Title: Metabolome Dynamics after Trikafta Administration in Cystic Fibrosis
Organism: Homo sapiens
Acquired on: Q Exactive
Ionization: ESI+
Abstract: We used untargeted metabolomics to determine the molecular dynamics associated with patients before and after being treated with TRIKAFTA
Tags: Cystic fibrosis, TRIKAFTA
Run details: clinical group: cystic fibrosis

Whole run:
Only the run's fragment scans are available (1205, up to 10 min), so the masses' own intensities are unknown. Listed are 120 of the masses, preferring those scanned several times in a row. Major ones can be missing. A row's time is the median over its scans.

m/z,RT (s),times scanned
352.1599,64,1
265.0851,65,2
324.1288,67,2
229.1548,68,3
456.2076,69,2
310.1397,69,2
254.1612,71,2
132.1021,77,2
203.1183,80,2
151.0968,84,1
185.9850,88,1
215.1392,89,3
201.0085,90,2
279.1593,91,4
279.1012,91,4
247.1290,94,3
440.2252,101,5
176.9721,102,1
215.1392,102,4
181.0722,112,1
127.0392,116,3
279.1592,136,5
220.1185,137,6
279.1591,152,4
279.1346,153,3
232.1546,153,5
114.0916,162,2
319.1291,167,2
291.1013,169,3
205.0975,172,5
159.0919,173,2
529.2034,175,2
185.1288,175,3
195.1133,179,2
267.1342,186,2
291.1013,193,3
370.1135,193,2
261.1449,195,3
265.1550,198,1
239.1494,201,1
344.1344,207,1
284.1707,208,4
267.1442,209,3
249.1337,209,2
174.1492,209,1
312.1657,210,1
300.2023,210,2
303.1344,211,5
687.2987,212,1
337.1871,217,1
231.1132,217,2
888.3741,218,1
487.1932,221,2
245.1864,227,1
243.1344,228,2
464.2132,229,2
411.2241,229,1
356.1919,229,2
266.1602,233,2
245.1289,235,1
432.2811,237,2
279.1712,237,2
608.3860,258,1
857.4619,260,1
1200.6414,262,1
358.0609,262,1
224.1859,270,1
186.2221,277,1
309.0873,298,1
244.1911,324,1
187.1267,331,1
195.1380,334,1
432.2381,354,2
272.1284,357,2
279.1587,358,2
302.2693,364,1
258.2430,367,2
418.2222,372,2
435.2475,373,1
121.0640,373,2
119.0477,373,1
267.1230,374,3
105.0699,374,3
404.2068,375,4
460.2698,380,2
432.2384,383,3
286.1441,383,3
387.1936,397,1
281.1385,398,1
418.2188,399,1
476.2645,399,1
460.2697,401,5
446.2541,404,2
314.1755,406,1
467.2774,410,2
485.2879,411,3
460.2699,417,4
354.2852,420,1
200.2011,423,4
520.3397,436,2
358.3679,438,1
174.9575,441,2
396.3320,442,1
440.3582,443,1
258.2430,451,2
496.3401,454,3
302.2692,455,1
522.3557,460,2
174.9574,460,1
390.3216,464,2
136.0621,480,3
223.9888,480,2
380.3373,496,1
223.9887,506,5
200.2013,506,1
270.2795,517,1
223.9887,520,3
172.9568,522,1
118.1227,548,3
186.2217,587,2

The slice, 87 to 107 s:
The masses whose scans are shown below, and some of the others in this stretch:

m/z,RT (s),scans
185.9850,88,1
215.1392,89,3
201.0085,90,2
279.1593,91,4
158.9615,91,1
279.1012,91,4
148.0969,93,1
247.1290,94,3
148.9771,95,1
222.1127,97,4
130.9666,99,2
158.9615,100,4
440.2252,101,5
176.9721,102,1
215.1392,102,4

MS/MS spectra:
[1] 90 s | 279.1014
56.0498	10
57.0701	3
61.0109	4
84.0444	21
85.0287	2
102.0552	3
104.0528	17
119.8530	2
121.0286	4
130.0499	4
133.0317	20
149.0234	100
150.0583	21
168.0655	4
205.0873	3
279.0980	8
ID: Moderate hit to gamma-Glutamylmethionine, CSCCC(N=C(O)CCC(N)C(=O)O)C(=O)O; C10H18N2O5S as [M+H]+. The formula is firmer than the structure.
Annotated peaks:
- m/z 279.0980 precursor
- m/z 168.0655 C8H10NO3+
- m/z 150.0583 C5H12NO2S+
- m/z 149.0234 C8H5O3+
- m/z 133.0317 C5H9O2S+
- m/z 130.0499 C5H8NO3+
- m/z 104.0528 C4H10NS+
- m/z 102.0552 C4H8NO2+
- m/z 84.0444 C4H6NO+
- m/z 61.0109 C2H5S+
- m/z 56.0498 C3H6N+

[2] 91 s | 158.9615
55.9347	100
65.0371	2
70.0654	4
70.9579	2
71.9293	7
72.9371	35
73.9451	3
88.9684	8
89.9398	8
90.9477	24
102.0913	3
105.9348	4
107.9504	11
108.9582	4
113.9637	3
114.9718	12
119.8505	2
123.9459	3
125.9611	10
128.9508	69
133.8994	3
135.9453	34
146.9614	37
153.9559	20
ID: Reads as salt cluster ion. Estimated probability 0.80.

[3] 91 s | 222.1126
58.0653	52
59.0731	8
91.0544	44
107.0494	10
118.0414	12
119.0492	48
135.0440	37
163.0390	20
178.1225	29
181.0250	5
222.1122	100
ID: The ion is C12H16NO3+. Estimated probability 1.00.
Annotated peaks:
- m/z 222.1122 precursor
- m/z 178.1225 C11H16NO+
- m/z 163.0390 C9H7O3+
- m/z 135.0440 C8H7O2+
- m/z 119.0492 C8H7O+
- m/z 118.0414 C8H6O+•
- m/z 107.0494 C7H7O+
- m/z 91.0544 C7H7+
- m/z 58.0653 C3H8N+

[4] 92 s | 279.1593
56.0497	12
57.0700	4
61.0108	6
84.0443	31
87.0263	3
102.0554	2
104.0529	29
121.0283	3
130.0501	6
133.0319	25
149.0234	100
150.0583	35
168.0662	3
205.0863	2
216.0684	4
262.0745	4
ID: Likely Dibutyl phthalate, CCCCOC(=O)c1ccccc1C(=O)OCCCC or a close isomer (C16H22O4, [M+H]+). Much of the strong signal is not assigned to this ion.

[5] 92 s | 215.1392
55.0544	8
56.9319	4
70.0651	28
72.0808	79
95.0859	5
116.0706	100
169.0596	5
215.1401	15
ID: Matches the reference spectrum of Valylproline. Formula C10H18N2O3, ion [M+H]+, structure CC(C)C(N)C(=O)N1CCCC1C(=O)O.
Annotated peaks:
- m/z 215.1401 precursor
- m/z 116.0706 C5H10NO2+ (*N1CCCC1C(=O)O)
- m/z 72.0808 C4H10N+ valine immonium
- m/z 70.0651 C4H8N+ pyrrolinium (proline/pyrrolidine immonium)
- m/z 55.0544 C4H7+

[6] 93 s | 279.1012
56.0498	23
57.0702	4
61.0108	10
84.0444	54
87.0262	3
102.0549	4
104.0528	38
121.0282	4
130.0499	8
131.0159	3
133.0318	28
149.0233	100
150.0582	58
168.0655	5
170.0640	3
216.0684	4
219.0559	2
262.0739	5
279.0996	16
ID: Tentative: gamma-Glutamylmethionine (C10H18N2O5S, [M+H]+), C(=O)(O)C(CCSC)N=C(O)CCC(N)C(=O)O, or a close isomer.
Annotated peaks:
- m/z 279.0996 precursor
- m/z 170.0640 C8H12NOS+
- m/z 168.0655 C8H10NO3+
- m/z 150.0582 C5H12NO2S+
- m/z 149.0233 C8H5O3+
- m/z 133.0318 C5H9O2S+
- m/z 130.0499 C5H8NO3+
- m/z 104.0528 C4H10NS+
- m/z 102.0549 C4H8NO2+
- m/z 87.0262 C4H7S+
- m/z 84.0444 C4H6NO+
- m/z 61.0108 C2H5S+
- m/z 56.0498 C3H6N+

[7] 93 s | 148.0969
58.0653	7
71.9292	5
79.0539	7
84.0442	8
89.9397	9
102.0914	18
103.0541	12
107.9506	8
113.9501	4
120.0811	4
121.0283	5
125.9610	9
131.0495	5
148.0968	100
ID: Tentative composition C6H14NO3+.

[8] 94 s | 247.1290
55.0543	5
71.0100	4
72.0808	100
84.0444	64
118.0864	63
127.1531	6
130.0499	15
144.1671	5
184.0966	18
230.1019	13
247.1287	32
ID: Likely gamma-glutamylvaline, CC(C)C(NC(=O)CCC(N)C(=O)O)C(=O)O (C10H18N2O5, [M+H]+). Estimated probability 0.71. Class: Carboxylic acids and derivatives.
Ranked candidates for C10H18N2O5 [M+H]+:
- 71% gamma-glutamylvaline, CC(C)C(NC(=O)CCC(N)C(=O)O)C(=O)O
- 4% 2-amino-5-[[(1S)-1-carboxybutyl]amino]-5-oxopentanoic acid, CCCC(NC(=O)CCC(N)C(=O)O)C(=O)O
- 25% none of these
Annotated peaks:
- m/z 247.1287 precursor
- m/z 230.1019 C10H16NO5+
- m/z 184.0966 C9H14NO3+
- m/z 130.0499 C5H8NO3+ (*C(=O)CCC(N)C(=O)O)
- m/z 118.0864 C5H12NO2+ (*NC(C(=O)O)C(C)C)
- m/z 84.0444 C4H6NO+
- m/z 72.0808 C4H10N+ valine immonium
- m/z 55.0543 C4H7+

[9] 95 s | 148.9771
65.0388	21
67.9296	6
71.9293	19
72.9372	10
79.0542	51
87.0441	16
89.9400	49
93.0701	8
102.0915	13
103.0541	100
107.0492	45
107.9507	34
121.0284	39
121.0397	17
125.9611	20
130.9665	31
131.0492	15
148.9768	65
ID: Likely iron adduct ion: FeC2H7NO3+. Estimated probability 0.97.

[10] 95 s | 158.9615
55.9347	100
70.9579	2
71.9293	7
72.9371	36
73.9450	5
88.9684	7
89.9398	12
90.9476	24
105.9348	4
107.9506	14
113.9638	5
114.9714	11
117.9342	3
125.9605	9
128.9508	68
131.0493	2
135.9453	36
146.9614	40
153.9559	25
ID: Reads as salt cluster ion. Estimated probability 0.80.

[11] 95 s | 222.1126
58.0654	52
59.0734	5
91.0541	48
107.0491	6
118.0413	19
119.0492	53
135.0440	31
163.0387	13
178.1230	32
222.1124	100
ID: The ion is C12H16NO3+. Estimated probability 1.00.
Annotated peaks:
- m/z 222.1124 precursor
- m/z 178.1230 C11H16NO+
- m/z 163.0387 C9H7O3+
- m/z 135.0440 C8H7O2+
- m/z 119.0492 C8H7O+
- m/z 118.0413 C8H6O+•
- m/z 107.0491 C7H7O+
- m/z 91.0541 C7H7+
- m/z 58.0654 C3H8N+

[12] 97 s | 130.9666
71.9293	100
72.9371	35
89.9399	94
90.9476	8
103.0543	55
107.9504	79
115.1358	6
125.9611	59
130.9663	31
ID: Reads as inorganic or metal-containing ion. Estimated probability 0.80.

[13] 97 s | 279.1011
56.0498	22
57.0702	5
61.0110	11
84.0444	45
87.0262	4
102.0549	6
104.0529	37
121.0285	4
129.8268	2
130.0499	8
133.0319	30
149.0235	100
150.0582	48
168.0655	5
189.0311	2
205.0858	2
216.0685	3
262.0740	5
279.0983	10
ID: Level 3: C10H18N2O5S | [M+H]+ | gamma-Glutamylmethionine or isomer | CSCCC(N=C(O)CCC(N)C(=O)O)C(=O)O.
Annotated peaks:
- m/z 279.0983 precursor
- m/z 168.0655 C8H10NO3+
- m/z 150.0582 C5H12NO2S+
- m/z 149.0235 C8H5O3+
- m/z 133.0319 C5H9O2S+
- m/z 130.0499 C5H8NO3+
- m/z 104.0529 C4H10NS+
- m/z 102.0549 C4H8NO2+
- m/z 87.0262 C4H7S+
- m/z 84.0444 C4H6NO+
- m/z 61.0110 C2H5S+
- m/z 56.0498 C3H6N+

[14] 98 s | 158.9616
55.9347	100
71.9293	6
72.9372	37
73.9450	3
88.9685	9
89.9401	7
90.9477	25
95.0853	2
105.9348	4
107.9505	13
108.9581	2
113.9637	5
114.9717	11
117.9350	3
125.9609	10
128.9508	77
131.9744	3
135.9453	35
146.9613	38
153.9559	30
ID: Reads as salt cluster ion. Estimated probability 0.80.

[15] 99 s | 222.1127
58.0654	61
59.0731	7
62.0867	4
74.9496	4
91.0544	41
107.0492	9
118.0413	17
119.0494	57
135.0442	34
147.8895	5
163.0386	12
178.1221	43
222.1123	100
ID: The ion is C12H16NO3+. Estimated probability 1.00.
Annotated peaks:
- m/z 222.1123 precursor
- m/z 178.1221 C11H16NO+
- m/z 163.0386 C9H7O3+
- m/z 135.0442 C8H7O2+
- m/z 119.0494 C8H7O+
- m/z 118.0413 C8H6O+•
- m/z 107.0492 C7H7O+
- m/z 91.0544 C7H7+
- m/z 58.0654 C3H8N+

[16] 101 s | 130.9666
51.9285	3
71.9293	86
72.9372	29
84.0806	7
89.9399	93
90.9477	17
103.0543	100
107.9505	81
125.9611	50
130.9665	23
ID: Reads as inorganic or metal-containing ion. Estimated probability 0.80.

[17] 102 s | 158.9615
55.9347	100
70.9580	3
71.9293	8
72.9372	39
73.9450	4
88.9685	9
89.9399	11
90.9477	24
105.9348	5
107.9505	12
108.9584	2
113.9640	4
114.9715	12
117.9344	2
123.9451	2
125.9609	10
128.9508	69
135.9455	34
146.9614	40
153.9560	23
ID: Reads as salt cluster ion. Estimated probability 0.80.

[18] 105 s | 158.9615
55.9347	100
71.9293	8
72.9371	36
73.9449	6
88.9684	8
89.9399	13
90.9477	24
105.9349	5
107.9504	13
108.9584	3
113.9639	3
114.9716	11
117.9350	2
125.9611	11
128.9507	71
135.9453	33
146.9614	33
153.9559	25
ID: Reads as salt cluster ion. Estimated probability 0.80.

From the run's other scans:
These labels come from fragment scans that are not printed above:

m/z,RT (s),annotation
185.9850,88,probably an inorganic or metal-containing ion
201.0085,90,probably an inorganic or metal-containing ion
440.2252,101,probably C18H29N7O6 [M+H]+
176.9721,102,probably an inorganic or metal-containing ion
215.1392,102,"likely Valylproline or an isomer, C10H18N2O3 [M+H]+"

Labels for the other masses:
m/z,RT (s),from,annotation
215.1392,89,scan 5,"putatively Valylproline, C10H18N2O3 [M+H]+"
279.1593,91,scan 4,"likely Dibutyl phthalate or an isomer, C16H22O4 [M+H]+ (the spectrum may be mixed), usually a lab contaminant"
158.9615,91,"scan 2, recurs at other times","probably a salt cluster ion (perhaps background, or a peak's tail)"
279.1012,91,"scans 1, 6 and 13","tentatively gamma-Glutamylmethionine or an isomer, C10H18N2O5S [M+H]+"
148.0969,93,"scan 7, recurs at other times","tentatively C6H14NO3+ (perhaps background, or a peak's tail)"
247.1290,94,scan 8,"likely gamma-glutamylvaline, C10H18N2O5 [M+H]+"
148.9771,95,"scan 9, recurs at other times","probably an iron adduct ion (perhaps background, or a peak's tail)"
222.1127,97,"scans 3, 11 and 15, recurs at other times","C12H16NO3+ (perhaps background, or a peak's tail)"
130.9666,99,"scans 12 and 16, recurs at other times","probably an inorganic or metal-containing ion (perhaps background, or a peak's tail)"
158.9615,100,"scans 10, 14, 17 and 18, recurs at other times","probably a salt cluster ion (perhaps background, or a peak's tail)"